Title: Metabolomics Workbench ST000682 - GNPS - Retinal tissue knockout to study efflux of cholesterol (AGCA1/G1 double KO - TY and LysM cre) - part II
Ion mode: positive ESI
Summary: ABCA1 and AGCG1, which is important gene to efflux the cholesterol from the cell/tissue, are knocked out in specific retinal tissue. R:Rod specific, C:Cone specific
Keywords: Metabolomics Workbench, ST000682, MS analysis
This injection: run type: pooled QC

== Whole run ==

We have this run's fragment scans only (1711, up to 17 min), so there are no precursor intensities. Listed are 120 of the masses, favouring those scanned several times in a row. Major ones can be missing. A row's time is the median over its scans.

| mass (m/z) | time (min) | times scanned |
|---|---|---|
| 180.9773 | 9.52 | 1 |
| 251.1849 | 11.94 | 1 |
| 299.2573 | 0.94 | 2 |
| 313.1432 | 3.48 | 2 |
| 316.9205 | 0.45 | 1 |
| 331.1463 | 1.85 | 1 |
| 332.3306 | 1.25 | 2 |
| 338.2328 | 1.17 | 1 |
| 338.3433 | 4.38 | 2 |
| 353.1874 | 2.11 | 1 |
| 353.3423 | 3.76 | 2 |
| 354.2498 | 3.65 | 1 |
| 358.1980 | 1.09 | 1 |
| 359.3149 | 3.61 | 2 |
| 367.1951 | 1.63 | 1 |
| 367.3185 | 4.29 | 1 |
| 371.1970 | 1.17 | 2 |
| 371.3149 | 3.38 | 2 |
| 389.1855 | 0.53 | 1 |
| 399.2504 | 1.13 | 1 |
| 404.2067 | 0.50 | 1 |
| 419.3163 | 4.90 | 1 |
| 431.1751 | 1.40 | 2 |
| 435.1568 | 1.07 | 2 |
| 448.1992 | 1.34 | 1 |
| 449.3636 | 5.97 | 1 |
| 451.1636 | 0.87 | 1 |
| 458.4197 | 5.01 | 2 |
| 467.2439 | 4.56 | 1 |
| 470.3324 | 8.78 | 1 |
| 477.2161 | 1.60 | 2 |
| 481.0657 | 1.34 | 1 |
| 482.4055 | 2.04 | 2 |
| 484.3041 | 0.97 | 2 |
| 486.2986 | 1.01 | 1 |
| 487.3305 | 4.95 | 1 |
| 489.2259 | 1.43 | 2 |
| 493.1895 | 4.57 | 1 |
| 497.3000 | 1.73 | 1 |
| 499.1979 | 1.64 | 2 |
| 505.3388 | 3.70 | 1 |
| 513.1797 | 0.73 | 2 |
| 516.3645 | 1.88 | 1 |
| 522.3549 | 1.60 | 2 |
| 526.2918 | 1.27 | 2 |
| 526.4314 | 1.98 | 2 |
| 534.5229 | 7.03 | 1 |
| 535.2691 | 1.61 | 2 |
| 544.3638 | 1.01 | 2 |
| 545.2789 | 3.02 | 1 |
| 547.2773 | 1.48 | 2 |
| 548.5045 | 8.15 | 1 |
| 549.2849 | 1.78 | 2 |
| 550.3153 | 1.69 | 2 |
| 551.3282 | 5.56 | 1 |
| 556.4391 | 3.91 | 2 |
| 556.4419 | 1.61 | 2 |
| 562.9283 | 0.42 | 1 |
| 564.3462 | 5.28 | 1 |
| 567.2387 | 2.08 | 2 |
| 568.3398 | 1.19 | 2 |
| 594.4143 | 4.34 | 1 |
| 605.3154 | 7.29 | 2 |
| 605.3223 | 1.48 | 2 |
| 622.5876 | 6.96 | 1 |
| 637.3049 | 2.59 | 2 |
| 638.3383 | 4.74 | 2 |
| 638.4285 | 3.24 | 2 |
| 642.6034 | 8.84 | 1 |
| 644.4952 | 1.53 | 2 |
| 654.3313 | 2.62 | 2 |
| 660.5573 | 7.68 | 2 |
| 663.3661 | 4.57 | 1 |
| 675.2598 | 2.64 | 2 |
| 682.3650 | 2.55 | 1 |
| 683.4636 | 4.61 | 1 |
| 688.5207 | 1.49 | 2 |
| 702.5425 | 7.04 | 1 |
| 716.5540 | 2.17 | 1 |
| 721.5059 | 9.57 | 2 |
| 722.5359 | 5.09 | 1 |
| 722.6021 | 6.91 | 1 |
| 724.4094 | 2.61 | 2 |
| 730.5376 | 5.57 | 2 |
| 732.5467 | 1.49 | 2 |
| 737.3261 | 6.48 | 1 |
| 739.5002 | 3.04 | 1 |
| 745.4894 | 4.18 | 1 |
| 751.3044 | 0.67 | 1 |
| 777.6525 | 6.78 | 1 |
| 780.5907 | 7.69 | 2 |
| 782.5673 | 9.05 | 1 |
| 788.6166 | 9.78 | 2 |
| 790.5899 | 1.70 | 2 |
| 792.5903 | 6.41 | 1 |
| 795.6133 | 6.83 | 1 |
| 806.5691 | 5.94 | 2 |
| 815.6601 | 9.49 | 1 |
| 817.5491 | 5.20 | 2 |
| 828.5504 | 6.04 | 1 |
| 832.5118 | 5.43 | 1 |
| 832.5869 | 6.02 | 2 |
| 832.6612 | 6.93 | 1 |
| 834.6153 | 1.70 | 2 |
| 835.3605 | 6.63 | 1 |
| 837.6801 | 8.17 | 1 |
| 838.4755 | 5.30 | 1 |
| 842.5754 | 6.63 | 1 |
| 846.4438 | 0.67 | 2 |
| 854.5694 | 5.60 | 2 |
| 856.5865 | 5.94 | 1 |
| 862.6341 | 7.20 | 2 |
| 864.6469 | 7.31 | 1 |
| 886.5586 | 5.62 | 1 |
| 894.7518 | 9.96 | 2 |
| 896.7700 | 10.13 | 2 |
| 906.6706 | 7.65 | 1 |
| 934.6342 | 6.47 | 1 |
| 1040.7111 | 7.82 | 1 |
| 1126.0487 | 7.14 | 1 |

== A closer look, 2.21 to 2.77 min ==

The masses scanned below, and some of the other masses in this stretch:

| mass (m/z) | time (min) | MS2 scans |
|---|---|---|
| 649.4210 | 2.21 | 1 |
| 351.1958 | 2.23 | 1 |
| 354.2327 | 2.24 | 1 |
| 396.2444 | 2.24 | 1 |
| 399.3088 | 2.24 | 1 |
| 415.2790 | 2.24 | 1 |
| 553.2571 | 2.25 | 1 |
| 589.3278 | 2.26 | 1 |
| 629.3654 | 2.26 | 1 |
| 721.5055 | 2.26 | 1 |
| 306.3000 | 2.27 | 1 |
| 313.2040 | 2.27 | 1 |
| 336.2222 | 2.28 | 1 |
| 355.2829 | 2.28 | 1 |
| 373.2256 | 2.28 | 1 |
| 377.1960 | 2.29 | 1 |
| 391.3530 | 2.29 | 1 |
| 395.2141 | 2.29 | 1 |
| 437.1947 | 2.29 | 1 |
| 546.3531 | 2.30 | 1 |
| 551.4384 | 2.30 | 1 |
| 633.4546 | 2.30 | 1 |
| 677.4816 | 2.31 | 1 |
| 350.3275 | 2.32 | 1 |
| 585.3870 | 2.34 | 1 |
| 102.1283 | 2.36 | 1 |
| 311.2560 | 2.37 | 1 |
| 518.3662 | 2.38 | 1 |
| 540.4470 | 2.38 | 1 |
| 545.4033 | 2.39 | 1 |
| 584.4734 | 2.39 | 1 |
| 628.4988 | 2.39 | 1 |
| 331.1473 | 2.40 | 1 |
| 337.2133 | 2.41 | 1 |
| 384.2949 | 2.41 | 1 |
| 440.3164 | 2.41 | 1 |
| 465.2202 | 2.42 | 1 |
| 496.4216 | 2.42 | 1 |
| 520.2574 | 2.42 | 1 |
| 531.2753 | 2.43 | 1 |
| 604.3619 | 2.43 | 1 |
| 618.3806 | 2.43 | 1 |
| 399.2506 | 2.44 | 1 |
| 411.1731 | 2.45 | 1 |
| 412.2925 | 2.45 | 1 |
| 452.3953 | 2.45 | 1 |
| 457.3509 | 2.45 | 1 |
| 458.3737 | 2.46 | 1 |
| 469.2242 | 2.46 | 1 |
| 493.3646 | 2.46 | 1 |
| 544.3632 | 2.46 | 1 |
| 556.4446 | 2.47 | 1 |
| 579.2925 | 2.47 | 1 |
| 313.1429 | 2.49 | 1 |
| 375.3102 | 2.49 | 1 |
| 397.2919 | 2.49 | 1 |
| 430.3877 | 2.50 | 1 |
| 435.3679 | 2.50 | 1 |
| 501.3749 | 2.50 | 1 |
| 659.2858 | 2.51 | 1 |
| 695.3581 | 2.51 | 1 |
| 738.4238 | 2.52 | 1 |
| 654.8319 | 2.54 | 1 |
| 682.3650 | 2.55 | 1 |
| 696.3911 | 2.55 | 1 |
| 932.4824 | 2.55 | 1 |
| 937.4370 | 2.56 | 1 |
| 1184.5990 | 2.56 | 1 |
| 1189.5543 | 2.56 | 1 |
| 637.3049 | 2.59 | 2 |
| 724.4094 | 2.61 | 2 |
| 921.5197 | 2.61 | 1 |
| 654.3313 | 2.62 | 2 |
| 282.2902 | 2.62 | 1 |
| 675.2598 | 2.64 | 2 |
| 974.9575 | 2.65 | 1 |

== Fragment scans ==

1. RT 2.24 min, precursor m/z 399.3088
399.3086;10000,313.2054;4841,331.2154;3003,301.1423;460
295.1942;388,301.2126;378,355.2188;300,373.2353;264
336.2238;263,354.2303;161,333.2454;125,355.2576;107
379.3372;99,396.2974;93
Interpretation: Ion formula probably C21H44NaO5+. A better scan would help confirm this.

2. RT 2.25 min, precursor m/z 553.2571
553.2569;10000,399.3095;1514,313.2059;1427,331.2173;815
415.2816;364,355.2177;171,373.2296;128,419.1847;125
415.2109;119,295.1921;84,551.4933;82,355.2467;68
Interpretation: Ion formula probably C33H38NaO6+. Another ion of the same compound would help confirm this.

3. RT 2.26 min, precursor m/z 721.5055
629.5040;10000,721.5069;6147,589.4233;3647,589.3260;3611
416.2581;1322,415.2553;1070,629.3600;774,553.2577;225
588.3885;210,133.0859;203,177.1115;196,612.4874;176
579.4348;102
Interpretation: Ion formula probably C36H74NaO12+. Another ion of the same compound would help confirm this.
Assigned peaks: 721.5069: precursor | 629.5040: C36H69O8+ | 415.2553: C18H39O10+

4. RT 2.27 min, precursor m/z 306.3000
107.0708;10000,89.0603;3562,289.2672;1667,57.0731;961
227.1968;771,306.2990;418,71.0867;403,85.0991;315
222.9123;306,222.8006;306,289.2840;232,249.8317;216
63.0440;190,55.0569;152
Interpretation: Ion formula probably C17H40NO3+. A better scan would help confirm this.
Assigned peaks: 306.2990: precursor | 107.0708: C4H11O3+ (loss of C13H29N) | 71.0867: C5H11+
Ranked candidates for C17H36O3 [M+NH4]+: 0.15 2-(2-tridecoxyethoxy)ethanol, CCCCCCCCCCCCCOCCOCCO | 0.85 none of these

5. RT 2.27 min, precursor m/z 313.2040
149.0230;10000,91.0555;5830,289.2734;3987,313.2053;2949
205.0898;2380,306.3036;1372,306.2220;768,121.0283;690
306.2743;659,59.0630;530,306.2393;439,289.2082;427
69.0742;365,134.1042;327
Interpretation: Ion formula probably C19H31NaP+. Possibly formed in the source. Much of the strong signal is not assigned to this ion.

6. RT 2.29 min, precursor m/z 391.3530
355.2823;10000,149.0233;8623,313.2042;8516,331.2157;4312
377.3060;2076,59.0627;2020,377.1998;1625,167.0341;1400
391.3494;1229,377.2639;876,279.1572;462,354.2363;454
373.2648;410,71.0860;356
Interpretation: Ion formula probably C21H47N2O4+. Another ion of the same compound would help confirm this. Much of the strong signal is not assigned to this ion.

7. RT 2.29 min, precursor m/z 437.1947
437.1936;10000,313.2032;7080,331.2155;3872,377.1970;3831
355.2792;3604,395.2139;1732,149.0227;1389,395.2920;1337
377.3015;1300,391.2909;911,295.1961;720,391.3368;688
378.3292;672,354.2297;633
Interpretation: Ranked ion formulas (unconfirmed): C22H30KN4O3+ 0.68. Top candidate: [M+K]+ of C22H30N4O3. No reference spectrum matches.

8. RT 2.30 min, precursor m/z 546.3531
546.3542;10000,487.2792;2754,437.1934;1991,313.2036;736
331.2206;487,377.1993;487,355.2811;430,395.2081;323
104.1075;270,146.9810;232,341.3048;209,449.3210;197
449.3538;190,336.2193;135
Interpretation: A weak lead: LPC 18:0 or its isomer PC O-18:0, C26H54NO7P, [M+Na]+.
Assigned peaks: 546.3542: precursor | 487.2792: C23H45NaO7P+ (loss of C3H9N) | 355.2811: C19H40NaO4+ (loss of C7H14NO3P) | 341.3048: C21H41O3+ | 146.9810: C2H5NaO4P+ | 104.1075: C5H14NO+

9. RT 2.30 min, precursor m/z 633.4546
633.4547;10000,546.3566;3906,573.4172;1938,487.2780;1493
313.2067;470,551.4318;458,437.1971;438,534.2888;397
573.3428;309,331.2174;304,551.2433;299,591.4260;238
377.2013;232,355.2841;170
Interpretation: Ion formula probably C32H66NaO10+. Another ion of the same compound would help confirm this.

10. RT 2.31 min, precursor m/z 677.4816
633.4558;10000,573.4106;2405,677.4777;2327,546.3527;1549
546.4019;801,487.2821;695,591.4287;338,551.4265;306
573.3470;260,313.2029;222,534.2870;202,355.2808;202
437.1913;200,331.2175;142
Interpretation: Ion formula probably C34H70NaO11+. Another ion of the same compound would help confirm this.

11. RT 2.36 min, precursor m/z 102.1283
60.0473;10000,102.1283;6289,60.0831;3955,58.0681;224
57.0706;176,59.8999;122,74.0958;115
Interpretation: Ion formula probably C6H16N+. Much of the strong signal is not assigned to this ion.

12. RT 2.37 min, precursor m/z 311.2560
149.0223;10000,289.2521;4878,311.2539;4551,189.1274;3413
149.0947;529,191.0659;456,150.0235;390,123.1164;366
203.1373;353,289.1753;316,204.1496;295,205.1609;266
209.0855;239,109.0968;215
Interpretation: Ion formula probably C17H36NaO3+. Another ion of the same compound would help confirm this.

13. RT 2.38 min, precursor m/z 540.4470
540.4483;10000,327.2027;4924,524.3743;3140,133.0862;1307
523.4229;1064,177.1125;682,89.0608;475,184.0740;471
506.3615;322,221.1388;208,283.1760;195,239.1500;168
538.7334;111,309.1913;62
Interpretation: Ion C28H62NO8+, likely [M+NH4]+ of C28H58O8; structure open.
Assigned peaks: 540.4483: precursor | 523.4229: C28H59O8+ (loss of NH3) | 327.2027: C14H31O8+
Ranked candidates for C28H58O8 [M+NH4]+: 0.41 CCCCCCCCCCCCCCOCCOCCOCCOCCOCCOCCOCCO | 0.06 CCCCCCCCCCCCC(C)OCCOCCOCCOCCOCCOCCOCCO (in silico) | 0.53 none of these

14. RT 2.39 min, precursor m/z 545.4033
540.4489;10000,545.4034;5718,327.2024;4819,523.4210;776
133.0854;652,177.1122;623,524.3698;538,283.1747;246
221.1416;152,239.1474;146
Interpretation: Comes out with scan 13, and the two masses fit one molecule, C28H58O8, as [M+NH4]+ there and [M+Na]+ here. The ion is then C28H58NaO8+.

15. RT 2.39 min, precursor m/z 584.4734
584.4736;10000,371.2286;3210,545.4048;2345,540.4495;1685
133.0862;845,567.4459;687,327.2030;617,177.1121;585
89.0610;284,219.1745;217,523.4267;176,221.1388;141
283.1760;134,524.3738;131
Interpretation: Ion C30H66NO9+, likely [M+NH4]+ of C30H62O9; structure open.
Assigned peaks: 584.4736: precursor | 567.4459: C30H63O9+ (loss of NH3) | 371.2286: C16H35O9+ | 327.2030: C14H31O8+ | 283.1760: C12H27O7+ | 221.1388: C10H21O5+ | 219.1745: C15H23O+ | 177.1121: C8H17O4+ | 133.0862: C6H13O3+
Ranked candidates for C30H62O9 [M+NH4]+: 0.43 CCCCCCCCCCCCCCOCCOCCOCCOCCOCCOCCOCCOCCO | 0.05 CCCCCCCCCCCCC(C)OCCOCCOCCOCCOCCOCCOCCOCCO (in silico) | 0.52 none of these

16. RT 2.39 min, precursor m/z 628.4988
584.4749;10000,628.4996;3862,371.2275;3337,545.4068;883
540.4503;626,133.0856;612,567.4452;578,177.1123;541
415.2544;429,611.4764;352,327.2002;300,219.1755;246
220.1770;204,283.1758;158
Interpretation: Ion formula probably C32H70NO10+. A better scan would help confirm this.

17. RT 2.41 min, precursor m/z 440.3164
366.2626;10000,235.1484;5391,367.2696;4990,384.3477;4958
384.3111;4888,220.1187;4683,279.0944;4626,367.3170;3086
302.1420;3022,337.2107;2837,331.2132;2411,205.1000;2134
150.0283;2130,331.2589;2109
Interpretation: No confident formula. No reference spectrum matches.

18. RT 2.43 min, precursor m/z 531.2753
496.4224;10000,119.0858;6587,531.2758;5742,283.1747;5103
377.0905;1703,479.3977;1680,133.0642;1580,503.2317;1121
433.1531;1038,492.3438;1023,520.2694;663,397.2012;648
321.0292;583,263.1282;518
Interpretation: Ion formula probably C33H39O6+. Another ion of the same compound would help confirm this. Much of the strong signal is not assigned to this ion.

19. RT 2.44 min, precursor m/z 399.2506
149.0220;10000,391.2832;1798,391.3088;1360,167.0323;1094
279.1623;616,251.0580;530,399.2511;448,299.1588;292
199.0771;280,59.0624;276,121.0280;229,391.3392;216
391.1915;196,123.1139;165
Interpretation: Ion formula probably C18H40O7P+. The call may need more than this one scan.

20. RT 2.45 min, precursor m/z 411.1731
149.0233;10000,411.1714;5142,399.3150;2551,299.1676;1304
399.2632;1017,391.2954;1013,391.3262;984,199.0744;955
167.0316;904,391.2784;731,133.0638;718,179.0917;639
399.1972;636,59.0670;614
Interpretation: Ion formula probably C22H29ClFO4+. A better scan would help confirm this.
Assigned peaks: 411.1714: precursor | 299.1676: C16H24FO4+ (loss of C6H5Cl) | 149.0233: C8H5O3+
Ranked candidates for C22H28ClFO4 [M+H]+: 0.12 clobetasol, CC1CC2C3CCC4=CC(=O)C=CC4(C)C3(F)C(O)CC2(C)C1(O)C(=O)CCl | 0.88 none of these

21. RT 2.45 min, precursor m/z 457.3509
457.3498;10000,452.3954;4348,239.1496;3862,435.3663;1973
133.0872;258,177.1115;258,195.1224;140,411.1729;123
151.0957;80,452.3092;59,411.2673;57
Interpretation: Ion C24H50NaO6+, likely [M+Na]+ of C24H50O6; structure open.

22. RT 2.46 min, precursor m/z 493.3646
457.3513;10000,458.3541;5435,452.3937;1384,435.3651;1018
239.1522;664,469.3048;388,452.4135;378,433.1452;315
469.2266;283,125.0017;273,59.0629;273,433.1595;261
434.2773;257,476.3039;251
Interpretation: Ranked ion formulas (unconfirmed): C26H54O6P+ 0.21. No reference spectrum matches.

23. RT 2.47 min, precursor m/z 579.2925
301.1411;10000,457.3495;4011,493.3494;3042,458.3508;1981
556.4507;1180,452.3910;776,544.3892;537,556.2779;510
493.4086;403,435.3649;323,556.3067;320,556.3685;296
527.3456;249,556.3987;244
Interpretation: Ion formula probably C32H44NaO8+.

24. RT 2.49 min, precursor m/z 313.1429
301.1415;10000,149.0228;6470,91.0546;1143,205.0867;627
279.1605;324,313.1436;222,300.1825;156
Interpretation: Composition C19H21O4+; not identified further.

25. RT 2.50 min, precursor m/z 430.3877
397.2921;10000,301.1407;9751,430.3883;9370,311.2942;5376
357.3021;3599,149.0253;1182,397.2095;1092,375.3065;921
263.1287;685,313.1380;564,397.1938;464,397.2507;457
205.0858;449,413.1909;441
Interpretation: Ion formula probably C25H52NO4+. A better scan would help confirm this. Much of the strong signal is not assigned to this ion.

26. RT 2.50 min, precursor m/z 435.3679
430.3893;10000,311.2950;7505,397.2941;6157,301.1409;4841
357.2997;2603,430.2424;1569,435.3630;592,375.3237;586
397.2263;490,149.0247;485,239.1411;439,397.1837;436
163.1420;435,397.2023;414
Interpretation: Comes out with scan 21, and together they fit one molecule, C24H50O6, as [M+Na]+ there and [M+H]+ here. So this ion is probably C24H51O6+.

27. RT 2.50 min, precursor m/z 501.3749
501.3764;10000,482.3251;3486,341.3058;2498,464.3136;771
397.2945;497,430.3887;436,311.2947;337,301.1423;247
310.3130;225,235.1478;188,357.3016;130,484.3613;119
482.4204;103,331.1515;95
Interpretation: Ion formula probably C26H54NaO7+. A better scan would help confirm this.

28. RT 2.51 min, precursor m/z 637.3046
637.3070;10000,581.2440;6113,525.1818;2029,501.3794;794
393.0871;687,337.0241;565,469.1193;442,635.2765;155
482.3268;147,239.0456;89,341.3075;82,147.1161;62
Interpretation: Ion formula probably C33H51O8P2+. Another ion of the same compound would help confirm this.
Assigned peaks: 637.3070: precursor | 581.2440: C29H43O8P2+ (loss of C4H8) | 525.1818: C25H35O8P2+ (loss of C8H16) | 469.1193: C21H27O8P2+ (loss of C12H24) | 393.0871: C15H23O8P2+

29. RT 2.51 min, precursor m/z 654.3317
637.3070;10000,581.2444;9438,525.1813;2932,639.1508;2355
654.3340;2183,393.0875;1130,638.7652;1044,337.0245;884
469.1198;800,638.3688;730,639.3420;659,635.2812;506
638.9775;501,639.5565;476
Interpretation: Tentatively CC(C)(C)c1ccc(OP2(=O)OCC3(CO2)COP(=O)(Oc2ccc(C(C)(C)C)cc2C(C)(C)C)OC3)c(C(C)(C)C)c1 (C33H50O8P2, [M+NH4]+).
Assigned peaks: 654.3340: precursor | 637.3070: C33H51O8P2+ (loss of NH3) | 581.2444: C29H43O8P2+ (loss of C4H11N) | 525.1813: C25H35O8P2+ (loss of C8H19N) | 469.1198: C21H27O8P2+ (loss of C12H27N) | 393.0875: C15H23O8P2+
Ranked candidates for C33H50O8P2 [M+NH4]+: 0.62 CC(C)(C)c1ccc(OP2(=O)OCC3(CO2)COP(=O)(Oc2ccc(C(C)(C)C)cc2C(C)(C)C)OC3)c(C(C)(C)C)c1 | 0.38 none of these

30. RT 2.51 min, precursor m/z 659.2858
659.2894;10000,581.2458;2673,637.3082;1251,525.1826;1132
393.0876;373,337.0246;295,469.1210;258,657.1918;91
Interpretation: Ion formula probably C33H50NaO8P2+.
Assigned peaks: 659.2894: precursor | 581.2458: C29H43O8P2+ (loss of C4H7Na) | 525.1826: C25H35O8P2+ (loss of C8H15Na) | 469.1210: C21H27O8P2+ (loss of C12H23Na)
Ranked candidates for C33H50O8P2 [M+Na]+: 0.48 CC(C)(C)c1ccc(OP2(=O)OCC3(CO2)COP(=O)(Oc2ccc(C(C)(C)C)cc2C(C)(C)C)OC3)c(C(C)(C)C)c1 | 0.52 none of these

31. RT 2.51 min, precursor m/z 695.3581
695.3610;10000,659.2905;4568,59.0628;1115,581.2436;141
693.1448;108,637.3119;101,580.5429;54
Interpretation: Ion formula probably C35H57N2O8P2+. Another ion of the same compound would help confirm this.

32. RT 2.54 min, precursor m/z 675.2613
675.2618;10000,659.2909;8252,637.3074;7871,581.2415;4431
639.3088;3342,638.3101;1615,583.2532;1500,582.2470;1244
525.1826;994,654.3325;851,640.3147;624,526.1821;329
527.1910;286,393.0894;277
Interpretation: Elutes with scan 29, and together they fit one molecule, C33H50O8P2, as [M+NH4]+ there and [M+K]+ here. The ion is then C33H50KO8P2+.

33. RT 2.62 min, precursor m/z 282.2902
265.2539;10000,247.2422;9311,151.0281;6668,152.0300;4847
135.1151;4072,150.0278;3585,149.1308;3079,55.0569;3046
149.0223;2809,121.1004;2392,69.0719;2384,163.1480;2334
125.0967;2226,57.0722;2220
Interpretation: No confident formula. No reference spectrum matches.

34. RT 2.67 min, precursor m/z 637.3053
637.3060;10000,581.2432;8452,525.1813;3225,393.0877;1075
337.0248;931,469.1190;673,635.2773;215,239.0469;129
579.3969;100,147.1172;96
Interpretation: Comes out with scan 29, and the two masses fit one molecule, C33H50O8P2, as [M+NH4]+ there and [M+H]+ here. That would make the ion C33H51O8P2+.
Assigned peaks: 637.3060: precursor | 581.2432: C29H43O8P2+ (loss of C4H8) | 525.1813: C25H35O8P2+ (loss of C8H16) | 469.1190: C21H27O8P2+ (loss of C12H24) | 393.0877: C15H23O8P2+

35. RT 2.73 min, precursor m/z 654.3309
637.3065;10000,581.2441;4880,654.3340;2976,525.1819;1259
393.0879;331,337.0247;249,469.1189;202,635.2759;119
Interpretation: Tentatively CC(C)(C)c1ccc(OP2(=O)OCC3(CO2)COP(=O)(Oc2ccc(C(C)(C)C)cc2C(C)(C)C)OC3)c(C(C)(C)C)c1 (C33H50O8P2, [M+NH4]+).
Assigned peaks: 654.3340: precursor | 637.3065: C33H51O8P2+ (loss of NH3) | 581.2441: C29H43O8P2+ (loss of C4H11N) | 525.1819: C25H35O8P2+ (loss of C8H19N)
Ranked candidates for C33H50O8P2 [M+NH4]+: 0.63 CC(C)(C)c1ccc(OP2(=O)OCC3(CO2)COP(=O)(Oc2ccc(C(C)(C)C)cc2C(C)(C)C)OC3)c(C(C)(C)C)c1 | 0.37 none of these

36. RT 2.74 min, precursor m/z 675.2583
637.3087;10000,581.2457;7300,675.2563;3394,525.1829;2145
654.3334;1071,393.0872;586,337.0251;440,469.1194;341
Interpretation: This mass peaks at the same time as that of scan 29, and the two masses fit one molecule, C33H50O8P2, as [M+NH4]+ there and [M+K]+ here. That would make the ion C33H50KO8P2+.

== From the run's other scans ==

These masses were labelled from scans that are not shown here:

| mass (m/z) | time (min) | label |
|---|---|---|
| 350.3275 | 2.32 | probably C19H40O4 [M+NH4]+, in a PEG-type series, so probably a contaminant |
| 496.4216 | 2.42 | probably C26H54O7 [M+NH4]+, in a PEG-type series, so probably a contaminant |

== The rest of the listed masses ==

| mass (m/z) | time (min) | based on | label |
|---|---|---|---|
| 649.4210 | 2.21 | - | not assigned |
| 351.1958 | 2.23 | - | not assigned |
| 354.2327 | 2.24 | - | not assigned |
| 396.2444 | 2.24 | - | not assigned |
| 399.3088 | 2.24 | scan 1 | tentatively C21H44NaO5+ |
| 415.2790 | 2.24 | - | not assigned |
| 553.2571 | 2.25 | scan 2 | tentatively C33H38NaO6+ |
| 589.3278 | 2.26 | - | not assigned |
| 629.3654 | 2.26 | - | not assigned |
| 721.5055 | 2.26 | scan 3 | tentatively C36H74NaO12+ |
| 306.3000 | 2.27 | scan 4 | tentatively C17H40NO3+, in a PEG-type series, so probably a contaminant |
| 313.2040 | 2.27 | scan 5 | tentatively C19H31NaP+ (the spectrum may be mixed) |
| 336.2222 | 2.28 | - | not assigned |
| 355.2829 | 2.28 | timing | probably [M+Na]+ of the molecule that gives 350.3275 (C19H40O4), in a PEG-type series, so probably a contaminant |
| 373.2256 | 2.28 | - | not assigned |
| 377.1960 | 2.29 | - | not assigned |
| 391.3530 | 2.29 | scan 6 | tentatively C21H47N2O4+ (the spectrum may be mixed) |
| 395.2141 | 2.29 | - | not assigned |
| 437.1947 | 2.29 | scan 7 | not assigned |
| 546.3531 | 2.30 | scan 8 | tentatively LPC 18:0 or its isomer PC O-18:0, C26H54NO7P [M+Na]+ |
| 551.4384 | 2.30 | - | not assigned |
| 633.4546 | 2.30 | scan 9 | tentatively C32H66NaO10+ |
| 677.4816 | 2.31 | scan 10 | tentatively C34H70NaO11+ |
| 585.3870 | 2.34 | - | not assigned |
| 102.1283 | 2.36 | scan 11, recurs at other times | tentatively C6H16N+ (the spectrum may be mixed) (perhaps background, or a peak's tail) |
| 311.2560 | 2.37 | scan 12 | tentatively C17H36NaO3+ |
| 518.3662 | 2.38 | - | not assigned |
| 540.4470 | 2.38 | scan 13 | probably C28H58O8 [M+NH4]+, in a PEG-type series, so probably a contaminant |
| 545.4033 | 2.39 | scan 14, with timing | probably [M+Na]+ of the molecule that gives 540.4470 (C28H58O8), in a PEG-type series, so probably a contaminant |
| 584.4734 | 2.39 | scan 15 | probably C30H62O9 [M+NH4]+, in a PEG-type series, so probably a contaminant |
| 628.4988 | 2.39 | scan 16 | tentatively C32H70NO10+, in a PEG-type series, so probably a contaminant |
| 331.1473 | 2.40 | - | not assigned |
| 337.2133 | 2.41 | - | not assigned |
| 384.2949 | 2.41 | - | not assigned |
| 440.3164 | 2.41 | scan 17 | not assigned |
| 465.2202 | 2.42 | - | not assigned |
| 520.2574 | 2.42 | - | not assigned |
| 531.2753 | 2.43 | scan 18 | tentatively C33H39O6+ (the spectrum may be mixed) |
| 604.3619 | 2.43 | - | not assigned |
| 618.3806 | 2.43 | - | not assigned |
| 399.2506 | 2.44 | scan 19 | tentatively C18H40O7P+ |
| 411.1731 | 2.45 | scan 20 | tentatively C22H29ClFO4+ |
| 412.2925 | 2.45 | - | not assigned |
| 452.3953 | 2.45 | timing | probably [M+NH4]+ of the molecule that gives 457.3509 (C24H50O6) |
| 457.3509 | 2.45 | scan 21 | probably C24H50O6 [M+Na]+ |
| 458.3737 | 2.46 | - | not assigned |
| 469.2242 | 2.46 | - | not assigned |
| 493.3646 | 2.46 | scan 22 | not assigned |
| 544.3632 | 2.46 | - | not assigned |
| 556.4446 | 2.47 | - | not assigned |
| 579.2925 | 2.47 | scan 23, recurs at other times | tentatively C32H44NaO8+ (perhaps background, or a peak's tail) |
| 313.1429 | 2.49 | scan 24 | probably C19H21O4+ |
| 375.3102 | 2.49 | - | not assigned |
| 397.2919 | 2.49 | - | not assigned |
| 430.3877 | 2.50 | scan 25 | tentatively C25H52NO4+ (the spectrum may be mixed) |
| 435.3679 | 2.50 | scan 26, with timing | probably [M+H]+ of the molecule that gives 457.3509 (C24H50O6) |
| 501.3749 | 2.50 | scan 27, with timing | probably [M+Na]+ of the molecule that gives 496.4216 (C26H54O7), in a PEG-type series, so probably a contaminant |
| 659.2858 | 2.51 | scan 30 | tentatively C33H50NaO8P2+ |
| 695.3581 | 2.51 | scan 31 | tentatively C35H57N2O8P2+ |
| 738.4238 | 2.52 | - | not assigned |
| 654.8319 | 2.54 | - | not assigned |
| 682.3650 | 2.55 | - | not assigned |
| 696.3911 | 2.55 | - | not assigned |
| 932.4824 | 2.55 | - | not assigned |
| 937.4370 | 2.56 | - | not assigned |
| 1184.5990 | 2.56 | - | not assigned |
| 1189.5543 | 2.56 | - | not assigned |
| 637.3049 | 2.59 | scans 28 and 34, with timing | probably [M+H]+ of the molecule that gives 654.3313 (C33H50O8P2), usually a lab contaminant |
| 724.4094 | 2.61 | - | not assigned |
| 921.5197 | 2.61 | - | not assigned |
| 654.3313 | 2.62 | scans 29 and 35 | tentatively CC(C)(C)c1ccc(OP2(=O)OCC3(CO2)COP(=O)(Oc2ccc(C(C)(C)C)cc2C(C)(C)C)OC3)c(C(C)(C)C)c1, C33H50O8P2 [M+NH4]+, usually a lab contaminant |
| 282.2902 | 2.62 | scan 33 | not assigned |
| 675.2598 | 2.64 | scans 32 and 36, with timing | probably [M+K]+ of the molecule that gives 654.3313 (C33H50O8P2), usually a lab contaminant |
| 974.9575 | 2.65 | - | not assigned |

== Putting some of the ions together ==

- At 2.32 min, 2 masses probably come from one molecule, C19H40O4, in a PEG-type series, so probably a contaminant: 350.3275 [M+NH4]+ and 355.2829 [M+Na]+.
- At 2.38 min, 2 masses probably come from one molecule, C28H58O8, in a PEG-type series, so probably a contaminant: 540.4470 [M+NH4]+ and 545.4033 [M+Na]+.
- At 2.42 min, 2 masses probably come from one molecule, C26H54O7, in a PEG-type series, so probably a contaminant: 496.4216 [M+NH4]+ and 501.3749 [M+Na]+.
- At 2.45 min, 3 masses probably come from one molecule, C24H50O6: 457.3509 [M+Na]+, 435.3679 [M+H]+ and 452.3953 [M+NH4]+.
- At 2.62 min, 3 masses probably come from one molecule, tentatively CC(C)(C)c1ccc(OP2(=O)OCC3(CO2)COP(=O)(Oc2ccc(C(C)(C)C)cc2C(C)(C)C)OC3)c(C(C)(C)C)c1 (C33H50O8P2), usually a lab contaminant: 654.3313 [M+NH4]+, 637.3049 [M+H]+ and 675.2598 [M+K]+.